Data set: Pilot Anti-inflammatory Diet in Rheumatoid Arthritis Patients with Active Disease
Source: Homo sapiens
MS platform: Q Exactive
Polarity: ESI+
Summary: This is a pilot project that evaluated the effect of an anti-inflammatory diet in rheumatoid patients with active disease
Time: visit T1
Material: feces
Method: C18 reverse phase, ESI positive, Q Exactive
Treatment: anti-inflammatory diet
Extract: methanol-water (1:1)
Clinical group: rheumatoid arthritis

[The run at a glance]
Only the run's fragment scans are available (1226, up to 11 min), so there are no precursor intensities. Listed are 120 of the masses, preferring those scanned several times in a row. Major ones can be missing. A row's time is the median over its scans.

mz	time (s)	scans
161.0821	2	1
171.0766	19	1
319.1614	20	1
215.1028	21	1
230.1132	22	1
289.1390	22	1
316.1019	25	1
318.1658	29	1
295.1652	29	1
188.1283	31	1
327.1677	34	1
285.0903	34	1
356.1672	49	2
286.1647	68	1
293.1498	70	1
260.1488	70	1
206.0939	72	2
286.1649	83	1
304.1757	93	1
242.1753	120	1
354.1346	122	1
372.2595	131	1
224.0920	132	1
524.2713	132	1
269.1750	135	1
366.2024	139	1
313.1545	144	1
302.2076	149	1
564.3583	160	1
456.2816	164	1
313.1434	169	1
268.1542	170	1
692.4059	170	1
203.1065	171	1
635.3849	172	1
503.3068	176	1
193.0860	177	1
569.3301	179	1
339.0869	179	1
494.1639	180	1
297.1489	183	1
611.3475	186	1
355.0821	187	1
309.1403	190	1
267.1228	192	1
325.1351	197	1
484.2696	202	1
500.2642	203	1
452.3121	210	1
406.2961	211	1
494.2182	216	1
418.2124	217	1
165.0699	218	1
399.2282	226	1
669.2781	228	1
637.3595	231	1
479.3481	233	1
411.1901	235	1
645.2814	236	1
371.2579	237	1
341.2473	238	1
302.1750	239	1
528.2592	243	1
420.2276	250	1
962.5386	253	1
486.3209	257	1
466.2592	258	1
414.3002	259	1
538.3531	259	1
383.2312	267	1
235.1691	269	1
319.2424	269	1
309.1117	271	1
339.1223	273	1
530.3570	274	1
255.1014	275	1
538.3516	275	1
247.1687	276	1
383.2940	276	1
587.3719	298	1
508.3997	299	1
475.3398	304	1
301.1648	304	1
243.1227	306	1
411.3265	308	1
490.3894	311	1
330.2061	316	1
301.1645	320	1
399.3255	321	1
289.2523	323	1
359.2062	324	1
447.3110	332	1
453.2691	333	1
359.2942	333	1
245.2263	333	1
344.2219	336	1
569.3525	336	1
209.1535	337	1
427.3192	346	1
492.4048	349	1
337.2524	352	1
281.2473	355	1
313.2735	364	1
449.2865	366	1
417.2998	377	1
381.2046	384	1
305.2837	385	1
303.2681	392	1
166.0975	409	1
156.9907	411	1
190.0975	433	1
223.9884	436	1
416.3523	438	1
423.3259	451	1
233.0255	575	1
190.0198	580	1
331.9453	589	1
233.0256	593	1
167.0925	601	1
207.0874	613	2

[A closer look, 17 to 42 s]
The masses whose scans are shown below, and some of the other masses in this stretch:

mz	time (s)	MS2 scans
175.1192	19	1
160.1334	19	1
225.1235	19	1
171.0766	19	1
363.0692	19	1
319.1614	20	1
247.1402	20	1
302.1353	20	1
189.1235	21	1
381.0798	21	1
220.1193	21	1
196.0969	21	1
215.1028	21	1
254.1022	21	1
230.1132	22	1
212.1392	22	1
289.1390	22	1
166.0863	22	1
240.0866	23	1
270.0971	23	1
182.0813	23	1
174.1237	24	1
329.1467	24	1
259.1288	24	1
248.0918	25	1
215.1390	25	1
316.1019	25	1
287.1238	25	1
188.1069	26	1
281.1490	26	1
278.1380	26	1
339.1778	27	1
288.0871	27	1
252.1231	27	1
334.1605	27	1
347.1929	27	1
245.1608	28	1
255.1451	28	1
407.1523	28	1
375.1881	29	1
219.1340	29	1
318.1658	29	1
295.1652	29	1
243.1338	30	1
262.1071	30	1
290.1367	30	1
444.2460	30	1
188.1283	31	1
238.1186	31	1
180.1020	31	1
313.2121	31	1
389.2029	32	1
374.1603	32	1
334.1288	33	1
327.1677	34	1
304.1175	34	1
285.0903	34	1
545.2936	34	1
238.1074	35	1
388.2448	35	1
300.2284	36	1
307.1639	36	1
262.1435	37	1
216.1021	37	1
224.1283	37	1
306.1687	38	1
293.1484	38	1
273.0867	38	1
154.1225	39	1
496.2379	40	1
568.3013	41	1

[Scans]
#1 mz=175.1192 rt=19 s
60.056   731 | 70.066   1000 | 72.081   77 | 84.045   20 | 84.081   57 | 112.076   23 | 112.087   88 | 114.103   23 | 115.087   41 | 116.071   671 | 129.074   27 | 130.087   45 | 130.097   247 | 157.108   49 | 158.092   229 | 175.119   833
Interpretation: The ion is C6H15N4O2+. Confidence 1.00. Likely class: Carboxylic acids and derivatives.
Fragment ions: 175.119: C6H15N4O2+ precursor | 158.092: C6H12N3O2+ (NH3 lost) | 157.108: C6H13N4O+ (H2O lost) | 130.097: C5H12N3O+ (CH3NO lost) | 116.071: C5H10NO2+ (CH5N3 lost) | 115.087: C5H11N2O+ (CH4N2O lost) | 112.087: C5H10N3+ (CH5NO2 lost) | 84.081: C5H10N+ (CH5N3O2 lost) | 72.081: C4H10N+ | 70.066: C4H8N+

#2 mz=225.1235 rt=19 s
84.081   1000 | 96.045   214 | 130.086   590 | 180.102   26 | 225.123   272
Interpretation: The ion is C11H17N2O3+. Confidence 1.00. Likely class: Carboxylic acids and derivatives.
Fragment ions: 225.123: C11H17N2O3+ precursor | 130.086: C6H12NO2+ (C5H5NO lost) | 96.045: C5H6NO+ | 84.081: C5H10N+

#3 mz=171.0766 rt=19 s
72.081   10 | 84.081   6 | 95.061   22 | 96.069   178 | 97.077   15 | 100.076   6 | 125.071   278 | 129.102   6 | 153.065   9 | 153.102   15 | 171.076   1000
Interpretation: The ion is C7H11N2O3+. Confidence 1.00. Likely class: Azoles.
Fragment ions: 171.076: C7H11N2O3+ precursor | 125.071: C6H9N2O+ (CH2O2 lost) | 97.077: C5H9N2+ (C2H2O3 lost) | 95.061: C5H7N2+ (C2H4O3 lost)

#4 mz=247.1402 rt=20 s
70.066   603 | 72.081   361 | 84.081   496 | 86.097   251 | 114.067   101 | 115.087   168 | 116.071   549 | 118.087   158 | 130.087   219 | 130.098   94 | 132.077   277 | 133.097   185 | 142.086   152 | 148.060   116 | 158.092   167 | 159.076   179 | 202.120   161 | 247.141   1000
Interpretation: Ion C9H19N4O4+, likely [M+H]+ of C9H18N4O4; structure open. Confidence 0.85. Likely class: Carboxylic acids and derivatives.
Fragment ions: 247.141: C9H19N4O4+ precursor | 202.120: C8H16N3O3+ (CH3NO lost) | 159.076: C6H11N2O3+ (C3H8N2O lost) | 158.092: C6H12N3O2+ (C3H7NO2 lost) | 148.060: C5H10NO4+ (C4H9N3 lost) | 142.086: C7H12NO2+ | 133.097: C5H13N2O2+ | 132.077: C4H10N3O2+ | 130.098: C5H12N3O+ | 130.087: C6H12NO2+ | 118.087: C5H12NO2+ | 116.071: C5H10NO2+ | 115.087: C5H11N2O+ | 114.067: C4H8N3O+ | 86.097: C5H12N+ | 84.081: C5H10N+ | 72.081: C4H10N+ | 70.066: C4H8N+

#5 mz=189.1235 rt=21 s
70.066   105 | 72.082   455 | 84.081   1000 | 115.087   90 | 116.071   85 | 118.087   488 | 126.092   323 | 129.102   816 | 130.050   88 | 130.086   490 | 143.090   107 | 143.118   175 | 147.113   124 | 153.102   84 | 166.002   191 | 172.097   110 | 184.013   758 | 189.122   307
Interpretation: [M+H]+ of C8H16N2O3, probably N-alpha-acetyllysine, CC(=O)NC(CCCCN)C(=O)O. Confidence 0.80.
Fragment ions: 189.122: C8H17N2O3+ precursor | 172.097: C8H14NO3+ (NH3 lost) | 153.102: C8H13N2O+ (2 H2O lost) | 147.113: C6H15N2O2+ (C2H2O lost) | 143.118: C7H15N2O+ (CH2O2 lost) | 130.086: C6H12NO2+ (piece *C(CCCCN)C(=O)O) | 130.050: C5H8NO3+ (piece *CC(NC(C)=O)C(=O)O) | 129.102: C6H13N2O+ (C2H4O2 lost) | 126.092: C7H12NO+ (CH5NO2 lost) | 118.087: C5H12NO2+ (C3H5NO lost) | 116.071: C5H10NO2+ (C3H7NO lost) | 115.087: C5H11N2O+ (C3H6O2 lost) | 84.081: C5H10N+ | 72.082: C4H10N+ (piece *CCCCN) | 70.066: C4H8N+
Ranked candidates for C8H16N2O3 [M+H]+: N-alpha-acetyllysine, CC(=O)NC(CCCCN)C(=O)O, p=0.80 | something else, p=0.20

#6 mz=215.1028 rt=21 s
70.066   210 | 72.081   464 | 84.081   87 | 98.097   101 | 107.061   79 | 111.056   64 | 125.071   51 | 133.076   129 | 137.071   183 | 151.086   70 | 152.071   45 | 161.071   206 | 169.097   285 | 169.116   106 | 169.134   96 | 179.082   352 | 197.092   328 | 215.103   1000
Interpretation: The ion is C9H15N2O4+. Confidence 0.97.
Fragment ions: 215.103: C9H15N2O4+ precursor | 197.092: C9H13N2O3+ (H2O lost) | 179.082: C9H11N2O2+ (2 H2O lost) | 169.097: C8H13N2O2+ (CH2O2 lost) | 161.071: C9H9N2O+ (3 H2O lost) | 152.071: C8H10NO2+ (CH5NO2 lost) | 151.086: C8H11N2O+ (CH2O2 + H2O lost) | 137.071: C7H9N2O+ (C2H6O3 lost) | 133.076: C8H9N2+ | 125.071: C6H9N2O+ (C3H6O3 lost) | 111.056: C5H7N2O+ | 107.061: C6H7N2+ | 98.097: C6H12N+ | 84.081: C5H10N+ | 72.081: C4H10N+ | 70.066: C4H8N+

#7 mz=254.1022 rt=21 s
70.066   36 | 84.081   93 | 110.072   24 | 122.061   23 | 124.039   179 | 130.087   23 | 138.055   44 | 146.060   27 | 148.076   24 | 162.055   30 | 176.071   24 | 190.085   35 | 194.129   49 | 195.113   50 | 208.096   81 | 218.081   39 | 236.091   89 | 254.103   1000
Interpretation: The ion is C12H16NO5+. Confidence 0.99.
Fragment ions: 254.103: C12H16NO5+ precursor | 236.091: C12H14NO4+ (H2O lost) | 218.081: C12H12NO3+ (2 H2O lost) | 176.071: C10H10NO2+ (C2H6O3 lost) | 162.055: C9H8NO2+ (C3H8O3 lost) | 148.076: C9H10NO+ | 146.060: C9H8NO+ | 138.055: C7H8NO2+ | 130.087: C6H12NO2+ | 124.039: C6H6NO2+ | 122.061: C7H8NO+ | 84.081: C5H10N+ | 70.066: C4H8N+

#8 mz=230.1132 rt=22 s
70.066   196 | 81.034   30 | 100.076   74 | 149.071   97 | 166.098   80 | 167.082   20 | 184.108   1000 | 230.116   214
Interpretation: Elutes with scan 4, and the two masses fit one molecule, C9H18N4O4, as [M+H]+ there and [M+H-NH3]+ here. That would make the ion C9H16N3O4+.
Fragment ions: 230.116: C9H16N3O4+ precursor | 184.108: C8H14N3O2+ (CH2O2 lost) | 166.098: C8H12N3O+ (CH2O2 + H2O lost) | 149.071: C8H9N2O+ | 100.076: C5H10NO+ | 70.066: C4H8N+

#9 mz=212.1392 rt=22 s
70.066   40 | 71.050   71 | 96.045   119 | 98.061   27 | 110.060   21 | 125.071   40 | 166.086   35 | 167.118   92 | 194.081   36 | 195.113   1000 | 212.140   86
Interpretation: The ion is C10H18N3O2+. Confidence 0.98.
Fragment ions: 212.140: C10H18N3O2+ precursor | 195.113: C10H15N2O2+ (NH3 lost) | 167.118: C9H15N2O+ (CH3NO lost) | 125.071: C6H9N2O+ (C4H9NO lost) | 96.045: C5H6NO+ | 71.050: C4H7O+
Ranked candidates for C10H17N3O2 [M+H]+: NCCCC1NC(=O)C2CCCN2C1=O, p=0.13 | something else, p=0.87

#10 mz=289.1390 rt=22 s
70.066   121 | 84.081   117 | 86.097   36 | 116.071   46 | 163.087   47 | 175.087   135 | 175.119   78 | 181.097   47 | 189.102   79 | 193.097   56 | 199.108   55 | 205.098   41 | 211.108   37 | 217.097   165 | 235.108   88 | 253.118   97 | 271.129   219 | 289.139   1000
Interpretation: Ion C12H21N2O6+, likely [M+H]+ of C12H20N2O6; structure open. Confidence 0.98. Likely class: Diazines.
Fragment ions: 289.139: C12H21N2O6+ precursor | 271.129: C12H19N2O5+ (H2O lost) | 253.118: C12H17N2O4+ (2 H2O lost) | 235.108: C12H15N2O3+ (3 H2O lost) | 217.097: C12H13N2O2+ | 211.108: C10H15N2O3+ (C2H6O3 lost) | 205.098: C11H13N2O2+ | 199.108: C9H15N2O3+ (C3H6O3 lost) | 193.097: C10H13N2O2+ | 189.102: C11H13N2O+ | 181.097: C9H13N2O2+ | 175.087: C10H11N2O+ | 163.087: C9H11N2O+ | 116.071: C5H10NO2+ | 86.097: C5H12N+ | 84.081: C5H10N+ | 70.066: C4H8N+
Ranked candidates for C12H20N2O6 [M+H]+: 4-[6-(2,3,4-trihydroxybutyl)pyrazin-2-yl]butane-1,2,3-triol, OCC(O)C(O)Cc1cncc(CC(O)C(O)CO)n1, p=0.09 | 4-[5-(2,3,4-trihydroxybutyl)pyrazin-2-yl]butane-1,2,3-triol, OCC(O)C(O)Cc1cnc(CC(O)C(O)CO)cn1 (in silico), p=0.08 | 1-[5-(3,4-dihydroxybutyl)pyrazin-2-yl]butane-1,2,3,4-tetrol, OCC(O)CCc1cnc(C(O)C(O)C(O)CO)cn1, p=0.04 | something else, p=0.79

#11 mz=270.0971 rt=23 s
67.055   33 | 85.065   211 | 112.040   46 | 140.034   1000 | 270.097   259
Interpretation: Ion C12H16NO6+, likely [M+H]+ of C12H15NO6; structure open. Confidence 0.80. Likely class: Benzene and substituted derivatives.
Fragment ions: 270.097: C12H16NO6+ precursor | 140.034: C6H6NO3+ | 112.040: C5H6NO2+ | 85.065: C5H9O+

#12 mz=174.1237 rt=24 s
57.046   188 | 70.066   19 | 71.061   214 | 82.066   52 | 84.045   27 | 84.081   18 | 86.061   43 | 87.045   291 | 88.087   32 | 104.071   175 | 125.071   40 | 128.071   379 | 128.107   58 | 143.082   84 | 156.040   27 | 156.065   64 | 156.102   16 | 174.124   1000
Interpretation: Ion C7H16N3O2+, likely [M+H]+ of C7H15N3O2; structure open. Confidence 0.95. Likely class: Carboxylic acids and derivatives.
Fragment ions: 174.124: C7H16N3O2+ precursor | 143.082: C6H11N2O2+ (CH5N lost) | 128.071: C6H10NO2+ (CH6N2 lost) | 125.071: C6H9N2O+ | 104.071: C4H10NO2+ (C3H6N2 lost) | 88.087: C3H10N3+ (C4H6O2 lost) | 87.045: C4H7O2+ (C3H9N3 lost) | 86.061: C4H8NO+ (C3H8N2O lost) | 84.081: C5H10N+ (C2H6N2O2 lost) | 84.045: C4H6NO+ (C3H10N2O lost) | 82.066: C5H8N+ (C2H8N2O2 lost) | 71.061: C3H7N2+ | 70.066: C4H8N+ | 57.046: C2H5N2+
Ranked candidates for C7H15N3O2 [M+H]+: CN=C(NC)NCCCC(=O)O (in silico), p=0.22 | something else, p=0.78

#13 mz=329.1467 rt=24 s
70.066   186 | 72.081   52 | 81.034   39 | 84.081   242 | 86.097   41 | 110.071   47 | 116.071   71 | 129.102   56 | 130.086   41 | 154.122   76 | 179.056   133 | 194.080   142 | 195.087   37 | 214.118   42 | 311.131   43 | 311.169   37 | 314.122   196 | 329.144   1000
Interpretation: Small ions: 154.122 C9H16NO+, 129.102 C6H13N2O+, 116.071 C5H10NO2+, 110.071 C5H8N3+, 86.097 C5H12N+, 84.081 C5H10N+, 81.034 C5H5O+, 72.081 C4H10N+.

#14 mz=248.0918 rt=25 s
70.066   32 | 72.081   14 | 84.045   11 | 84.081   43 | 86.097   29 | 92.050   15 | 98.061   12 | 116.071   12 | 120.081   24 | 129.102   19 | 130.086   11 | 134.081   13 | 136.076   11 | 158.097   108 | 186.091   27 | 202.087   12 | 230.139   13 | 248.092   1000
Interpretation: Ion formula probably C13H14NO4+. Confidence 0.83.
Fragment ions: 248.092: C13H14NO4+ precursor | 202.087: C12H12NO2+ (CH2O2 lost) | 158.097: C11H12N+ (C2H2O4 lost) | 136.076: C8H10NO+ | 120.081: C8H10N+ | 116.071: C5H10NO2+ | 98.061: C5H8NO+ | 92.050: C6H6N+ | 84.081: C5H10N+ | 84.045: C4H6NO+ | 70.066: C4H8N+

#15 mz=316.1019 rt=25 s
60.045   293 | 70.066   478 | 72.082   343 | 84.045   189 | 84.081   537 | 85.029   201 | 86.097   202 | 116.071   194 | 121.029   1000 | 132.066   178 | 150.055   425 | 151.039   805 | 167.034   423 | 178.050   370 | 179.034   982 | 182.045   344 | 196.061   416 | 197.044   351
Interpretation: Ion formula probably C13H18NO8+. Confidence 0.76.
Fragment ions: 197.044: C9H9O5+ | 196.061: C9H10NO4+ | 182.045: C8H8NO4+ | 179.034: C9H7O4+ | 178.050: C9H8NO3+ | 167.034: C8H7O4+ | 151.039: C8H7O3+ | 150.055: C8H8NO2+ | 132.066: C5H10NO3+ | 121.029: C7H5O2+ | 116.071: C5H10NO2+ | 86.097: C5H12N+ | 85.029: C4H5O2+ | 84.081: C5H10N+ | 84.045: C4H6NO+ | 72.082: C4H10N+ | 70.066: C4H8N+ | 60.045: C2H6NO+
Ranked candidates for C13H19NO9 [M+H-H2O]+: 5-N-Acetyl-9-O-acetyl-2-deoxy-2,3-didehydro-neuraminic acid, CC(=O)NC1C(O)C=C(C(=O)O)OC1C(O)C(O)COC(C)=O, p=0.12 | something else, p=0.88

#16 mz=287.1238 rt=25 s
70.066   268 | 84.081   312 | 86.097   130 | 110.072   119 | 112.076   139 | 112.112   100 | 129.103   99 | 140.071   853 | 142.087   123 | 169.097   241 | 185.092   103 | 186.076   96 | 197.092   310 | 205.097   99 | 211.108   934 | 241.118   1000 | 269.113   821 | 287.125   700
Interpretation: Ion C12H19N2O6+, likely [M+H]+ of C12H18N2O6; structure open. Confidence 0.78.
Fragment ions: 287.125: C12H19N2O6+ precursor | 269.113: C12H17N2O5+ (H2O lost) | 241.118: C11H17N2O4+ (CH2O2 lost) | 211.108: C10H15N2O3+ (C2H4O3 lost) | 205.097: C11H13N2O2+ | 197.092: C9H13N2O3+ (C3H6O3 lost) | 186.076: C8H12NO4+ | 185.092: C8H13N2O3+ | 169.097: C8H13N2O2+ | 142.087: C7H12NO2+ | 140.071: C7H10NO2+ | 129.103: C6H13N2O+ | 112.112: C7H14N+ | 112.076: C6H10NO+ | 86.097: C5H12N+ | 84.081: C5H10N+ | 70.066: C4H8N+

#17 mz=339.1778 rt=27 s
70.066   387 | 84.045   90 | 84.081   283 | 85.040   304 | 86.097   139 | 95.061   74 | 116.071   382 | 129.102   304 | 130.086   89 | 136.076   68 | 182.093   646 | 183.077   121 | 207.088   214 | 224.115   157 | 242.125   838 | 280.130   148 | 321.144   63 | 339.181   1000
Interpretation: Small ions: 136.076 C8H10NO+, 130.086 C6H12NO2+, 129.102 C6H13N2O+, 116.071 C5H10NO2+, 95.061 C5H7N2+, 86.097 C5H12N+, 85.040 C3H5N2O+, 84.081 C5H10N+, 84.045 C4H6NO+.

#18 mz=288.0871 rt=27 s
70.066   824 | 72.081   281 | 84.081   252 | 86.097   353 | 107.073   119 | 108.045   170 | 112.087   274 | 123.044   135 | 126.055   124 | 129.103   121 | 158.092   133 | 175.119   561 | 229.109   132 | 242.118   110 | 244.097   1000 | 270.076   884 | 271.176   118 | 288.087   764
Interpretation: Neutral losses: H2O to 270.076, CO2 to 244.097. Small ions: 158.092 C6H12N3O2+, 129.103 C6H13N2O+, 126.055 C6H8NO2+, 123.044 C7H7O2+, 112.087 C5H10N3+, 108.045 C6H6NO+, 86.097 C5H12N+, 84.081 C5H10N+.

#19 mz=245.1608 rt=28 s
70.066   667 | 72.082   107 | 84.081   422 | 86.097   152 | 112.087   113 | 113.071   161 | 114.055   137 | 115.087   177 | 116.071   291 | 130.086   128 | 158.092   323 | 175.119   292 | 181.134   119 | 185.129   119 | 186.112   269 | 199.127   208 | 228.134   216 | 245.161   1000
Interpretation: [M+H]+ of C10H20N4O3; a weak lead is C4:0 N-Acyl Arginine, CCCC(=O)NC(CCCNC(=N)N)C(=O)O or something close to it. The candidate was generated in silico. Confidence 0.74. Likely class: Carboxylic acids and derivatives.
Fragment ions: 245.161: C10H21N4O3+ precursor | 228.134: C10H18N3O3+ (NH3 lost) | 186.112: C9H16NO3+ (CH5N3 lost) | 185.129: C9H17N2O2+ (CH4N2O lost) | 175.119: C6H15N4O2+ (C4H6O lost) | 158.092: C6H12N3O2+ (C4H9NO lost) | 130.086: C6H12NO2+ | 116.071: C5H10NO2+ | 115.087: C5H11N2O+ | 114.055: C5H8NO2+ | 113.071: C5H9N2O+ | 112.087: C5H10N3+ | 86.097: C5H12N+ | 84.081: C5H10N+ | 72.082: C4H10N+ | 70.066: C4H8N+

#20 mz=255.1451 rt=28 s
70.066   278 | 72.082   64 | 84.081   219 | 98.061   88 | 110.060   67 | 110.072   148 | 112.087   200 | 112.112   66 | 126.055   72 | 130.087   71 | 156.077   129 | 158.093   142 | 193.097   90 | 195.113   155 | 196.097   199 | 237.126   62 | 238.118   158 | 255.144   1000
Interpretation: Neutral losses: NH3 to 238.118. Small ions: 158.093 C6H12N3O2+, 156.077 C6H10N3O2+, 130.087 C6H12NO2+, 126.055 C6H8NO2+, 112.112 C7H14N+, 112.087 C5H10N3+, 110.072 C5H8N3+, 110.060 C6H8NO+, 98.061 C5H8NO+, 84.081 C5H10N+.

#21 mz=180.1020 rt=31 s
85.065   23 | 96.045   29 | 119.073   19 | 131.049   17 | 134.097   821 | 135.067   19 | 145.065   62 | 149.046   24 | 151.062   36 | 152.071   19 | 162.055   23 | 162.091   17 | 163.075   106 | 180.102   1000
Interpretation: Ion C10H14NO2+, likely [M+H]+ of C10H13NO2; structure open. Confidence 0.93. Likely class: Carboxylic acids and derivatives.
Fragment ions: 180.102: C10H14NO2+ precursor | 163.075: C10H11O2+ (NH3 lost) | 145.065: C10H9O+ (H2O + NH3 lost) | 134.097: C9H12N+ (CH2O2 lost)
Ranked candidates for C10H13NO2 [M+H]+: N-Methylphenylalanine, CNC(Cc1ccccc1)C(=O)O, p=0.28 | something else, p=0.72

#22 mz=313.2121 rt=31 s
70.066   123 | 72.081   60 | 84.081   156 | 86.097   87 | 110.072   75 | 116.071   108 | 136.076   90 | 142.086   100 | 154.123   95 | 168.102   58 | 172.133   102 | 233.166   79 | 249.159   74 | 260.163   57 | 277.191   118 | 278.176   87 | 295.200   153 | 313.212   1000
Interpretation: Ion formula probably C16H29N2O4+. Confidence 0.83.
Fragment ions: 313.212: C16H29N2O4+ precursor | 278.176: C16H24NO3+ (H2O + NH3 lost) | 277.191: C16H25N2O2+ (2 H2O lost) | 249.159: C14H21N2O2+ | 233.166: C14H21N2O+ | 172.133: C9H18NO2+ | 168.102: C9H14NO2+ | 154.123: C9H16NO+ | 142.086: C7H12NO2+ | 136.076: C8H10NO+ | 116.071: C5H10NO2+ | 86.097: C5H12N+ | 84.081: C5H10N+ | 72.081: C4H10N+ | 70.066: C4H8N+

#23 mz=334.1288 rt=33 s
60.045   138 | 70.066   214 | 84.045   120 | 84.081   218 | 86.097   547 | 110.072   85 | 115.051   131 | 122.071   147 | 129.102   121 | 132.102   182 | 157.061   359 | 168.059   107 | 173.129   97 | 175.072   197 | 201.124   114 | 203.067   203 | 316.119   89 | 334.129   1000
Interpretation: Neutral losses: H2O to 316.119. Small ions: 173.129 C8H17N2O2+, 157.061 C6H9N2O3+, 132.102 C6H14NO2+, 129.102 C6H13N2O+, 122.071 C6H8N3+, 115.051 C4H7N2O2+, 110.072 C5H8N3+, 86.097 C5H12N+, 84.081 C5H10N+, 84.045 C4H6NO+.

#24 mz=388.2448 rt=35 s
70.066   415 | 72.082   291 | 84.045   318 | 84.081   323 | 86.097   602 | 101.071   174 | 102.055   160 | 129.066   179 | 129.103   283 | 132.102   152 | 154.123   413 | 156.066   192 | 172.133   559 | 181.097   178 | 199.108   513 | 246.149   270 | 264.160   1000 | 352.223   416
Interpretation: Ion formula probably C18H34N3O6+. This ion alone may not settle the call. Confidence 0.65.
Fragment ions: 352.223: C18H30N3O4+ (2 H2O lost) | 264.160: C15H22NO3+ | 246.149: C15H20NO2+ | 199.108: C9H15N2O3+ | 181.097: C9H13N2O2+ | 172.133: C9H18NO2+ | 156.066: C7H10NO3+ | 154.123: C9H16NO+ | 132.102: C6H14NO2+ | 129.103: C6H13N2O+ | 129.066: C5H9N2O2+ | 102.055: C4H8NO2+ | 101.071: C4H9N2O+ | 86.097: C5H12N+ | 84.081: C5H10N+ | 84.045: C4H6NO+ | 72.082: C4H10N+ | 70.066: C4H8N+

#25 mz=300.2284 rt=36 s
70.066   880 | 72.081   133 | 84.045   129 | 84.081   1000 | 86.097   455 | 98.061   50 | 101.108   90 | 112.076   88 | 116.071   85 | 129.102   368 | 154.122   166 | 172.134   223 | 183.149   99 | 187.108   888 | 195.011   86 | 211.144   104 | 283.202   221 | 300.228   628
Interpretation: Ion C15H30N3O3+, likely [M+H]+ of C15H29N3O3; structure open. Confidence 0.72.
Fragment ions: 300.228: C15H30N3O3+ precursor | 283.202: C15H27N2O3+ (NH3 lost) | 211.144: C11H19N2O2+ (C4H11NO lost) | 187.108: C8H15N2O3+ | 183.149: C10H19N2O+ | 172.134: C9H18NO2+ | 154.122: C9H16NO+ | 129.102: C6H13N2O+ | 116.071: C5H10NO2+ | 112.076: C6H10NO+ | 101.108: C5H13N2+ | 98.061: C5H8NO+ | 86.097: C5H12N+ | 84.081: C5H10N+ | 84.045: C4H6NO+ | 72.081: C4H10N+ | 70.066: C4H8N+

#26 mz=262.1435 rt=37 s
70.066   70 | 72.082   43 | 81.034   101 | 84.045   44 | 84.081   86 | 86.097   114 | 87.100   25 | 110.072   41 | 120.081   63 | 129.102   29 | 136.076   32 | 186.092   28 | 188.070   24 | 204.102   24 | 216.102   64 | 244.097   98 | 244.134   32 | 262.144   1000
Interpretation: The ion is C15H20NO3+. Confidence 0.98.
Fragment ions: 262.144: C15H20NO3+ precursor | 244.134: C15H18NO2+ (H2O lost) | 216.102: C13H14NO2+ (C2H6O lost) | 204.102: C12H14NO2+ (C3H6O lost) | 188.070: C11H10NO2+ (C4H10O lost) | 186.092: C12H12NO+ (C3H8O2 lost) | 136.076: C8H10NO+ | 120.081: C8H10N+ | 86.097: C5H12N+ | 84.081: C5H10N+ | 84.045: C4H6NO+ | 81.034: C5H5O+ | 72.082: C4H10N+ | 70.066: C4H8N+

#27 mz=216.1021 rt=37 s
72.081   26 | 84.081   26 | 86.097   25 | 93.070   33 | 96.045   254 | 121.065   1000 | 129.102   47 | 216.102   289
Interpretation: The ion is C13H14NO2+. Confidence 1.00.
Fragment ions: 216.102: C13H14NO2+ precursor | 121.065: C8H9O+ (C5H5NO lost) | 96.045: C5H6NO+

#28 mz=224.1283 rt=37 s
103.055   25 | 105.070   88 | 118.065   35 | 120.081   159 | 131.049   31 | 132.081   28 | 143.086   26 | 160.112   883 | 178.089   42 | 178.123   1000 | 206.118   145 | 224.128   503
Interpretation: The ion is C12H18NO3+. Confidence 1.00. Likely class: Carboxylic acids and derivatives.
Fragment ions: 224.128: C12H18NO3+ precursor | 206.118: C12H16NO2+ (H2O lost) | 178.123: C11H16NO+ (CH2O2 lost) | 160.112: C11H14N+ (CH2O2 + H2O lost) | 120.081: C8H10N+ | 105.070: C8H9+

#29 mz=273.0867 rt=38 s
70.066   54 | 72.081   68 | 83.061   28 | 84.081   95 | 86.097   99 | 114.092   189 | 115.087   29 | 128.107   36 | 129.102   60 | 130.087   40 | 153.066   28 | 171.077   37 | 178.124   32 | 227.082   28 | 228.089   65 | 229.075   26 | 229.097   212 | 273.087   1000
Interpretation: Ion C14H13N2O4+, likely [M+H]+ of C14H12N2O4; structure open.

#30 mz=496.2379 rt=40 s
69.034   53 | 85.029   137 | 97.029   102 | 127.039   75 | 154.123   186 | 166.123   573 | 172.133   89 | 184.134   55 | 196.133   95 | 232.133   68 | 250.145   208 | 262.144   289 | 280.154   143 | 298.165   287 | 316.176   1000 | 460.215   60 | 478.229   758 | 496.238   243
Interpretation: Ion C21H38NO12+, likely [M+H]+ of C21H37NO12; structure open. Confidence 0.98. Likely class: Organooxygen compounds.
Fragment ions: 496.238: C21H38NO12+ precursor | 478.229: C21H36NO11+ (H2O lost) | 316.176: C15H26NO6+ | 298.165: C15H24NO5+ | 262.144: C15H20NO3+ | 250.145: C14H20NO3+ | 232.133: C14H18NO2+ | 196.133: C11H18NO2+ | 184.134: C10H18NO2+ | 172.133: C9H18NO2+ | 166.123: C10H16NO+ | 154.123: C9H16NO+ | 127.039: C6H7O3+ | 97.029: C5H5O2+ | 85.029: C4H5O2+ | 69.034: C4H5O+

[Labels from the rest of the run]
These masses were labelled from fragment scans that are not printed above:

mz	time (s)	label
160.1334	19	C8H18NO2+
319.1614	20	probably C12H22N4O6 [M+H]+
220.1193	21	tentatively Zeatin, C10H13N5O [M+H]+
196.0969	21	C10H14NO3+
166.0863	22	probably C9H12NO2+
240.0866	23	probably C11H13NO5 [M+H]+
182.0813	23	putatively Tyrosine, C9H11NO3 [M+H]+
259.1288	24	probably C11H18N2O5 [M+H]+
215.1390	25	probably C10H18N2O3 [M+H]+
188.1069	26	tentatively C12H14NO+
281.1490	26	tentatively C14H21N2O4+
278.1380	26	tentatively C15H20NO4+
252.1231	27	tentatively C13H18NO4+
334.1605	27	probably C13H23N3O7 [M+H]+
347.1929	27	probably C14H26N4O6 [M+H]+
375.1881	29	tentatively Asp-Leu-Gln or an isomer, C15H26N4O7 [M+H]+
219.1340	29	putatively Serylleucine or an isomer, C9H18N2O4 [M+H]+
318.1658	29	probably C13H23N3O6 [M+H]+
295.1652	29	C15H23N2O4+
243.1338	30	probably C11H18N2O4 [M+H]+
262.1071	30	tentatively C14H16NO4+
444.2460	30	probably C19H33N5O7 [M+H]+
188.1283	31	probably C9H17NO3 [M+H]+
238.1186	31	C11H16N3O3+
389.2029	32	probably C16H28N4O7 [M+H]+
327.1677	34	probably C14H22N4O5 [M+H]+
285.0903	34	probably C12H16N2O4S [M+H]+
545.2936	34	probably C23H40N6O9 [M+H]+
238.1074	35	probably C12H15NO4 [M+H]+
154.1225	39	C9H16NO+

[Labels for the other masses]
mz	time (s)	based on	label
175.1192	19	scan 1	C6H15N4O2+
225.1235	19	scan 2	C11H17N2O3+
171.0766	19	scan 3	C7H11N2O3+
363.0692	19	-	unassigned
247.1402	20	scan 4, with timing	probably [M+NH4]+ of the molecule that gives 230.1132 (C9H15N3O4)
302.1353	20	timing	probably [M+H-NH3]+ of the molecule that gives 319.1614 (C12H22N4O6)
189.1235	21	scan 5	likely N-alpha-acetyllysine, C8H16N2O3 [M+H]+
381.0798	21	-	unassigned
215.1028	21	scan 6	C9H15N2O4+
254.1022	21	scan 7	C12H16NO5+
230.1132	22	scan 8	probably C9H15N3O4 [M+H]+
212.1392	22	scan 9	C10H18N3O2+
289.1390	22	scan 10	probably C12H20N2O6 [M+H]+
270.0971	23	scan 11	probably C12H15NO6 [M+H]+
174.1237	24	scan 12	probably C7H15N3O2 [M+H]+
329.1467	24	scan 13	unassigned
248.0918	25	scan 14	tentatively C13H14NO4+
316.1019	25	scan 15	tentatively C13H18NO8+
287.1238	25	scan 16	probably C12H18N2O6 [M+H]+
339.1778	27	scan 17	unassigned
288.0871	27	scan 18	unassigned
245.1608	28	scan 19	tentatively C4:0 N-Acyl Arginine or an isomer, C10H20N4O3 [M+H]+
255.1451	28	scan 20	unassigned
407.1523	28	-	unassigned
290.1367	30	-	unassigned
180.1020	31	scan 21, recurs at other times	probably C10H13NO2 [M+H]+ (perhaps background, or a peak's tail)
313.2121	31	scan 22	tentatively C16H29N2O4+
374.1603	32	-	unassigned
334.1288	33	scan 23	unassigned
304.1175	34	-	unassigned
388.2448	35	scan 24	tentatively C18H34N3O6+
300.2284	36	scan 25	probably C15H29N3O3 [M+H]+
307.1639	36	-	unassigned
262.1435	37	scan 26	C15H20NO3+
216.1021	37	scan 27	C13H14NO2+
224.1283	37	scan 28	C12H18NO3+
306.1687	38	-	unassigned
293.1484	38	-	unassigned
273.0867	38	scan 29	probably C14H12N2O4 [M+H]+
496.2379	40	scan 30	probably C21H37NO12 [M+H]+
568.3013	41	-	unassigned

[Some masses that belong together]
- At 20 s, 2 masses probably come from one molecule, C12H22N4O6: 319.1614 [M+H]+ and 302.1353 [M+H-NH3]+.
- At 22 s, 2 masses probably come from one molecule, C9H15N3O4: 230.1132 [M+H]+ and 247.1402 [M+NH4]+.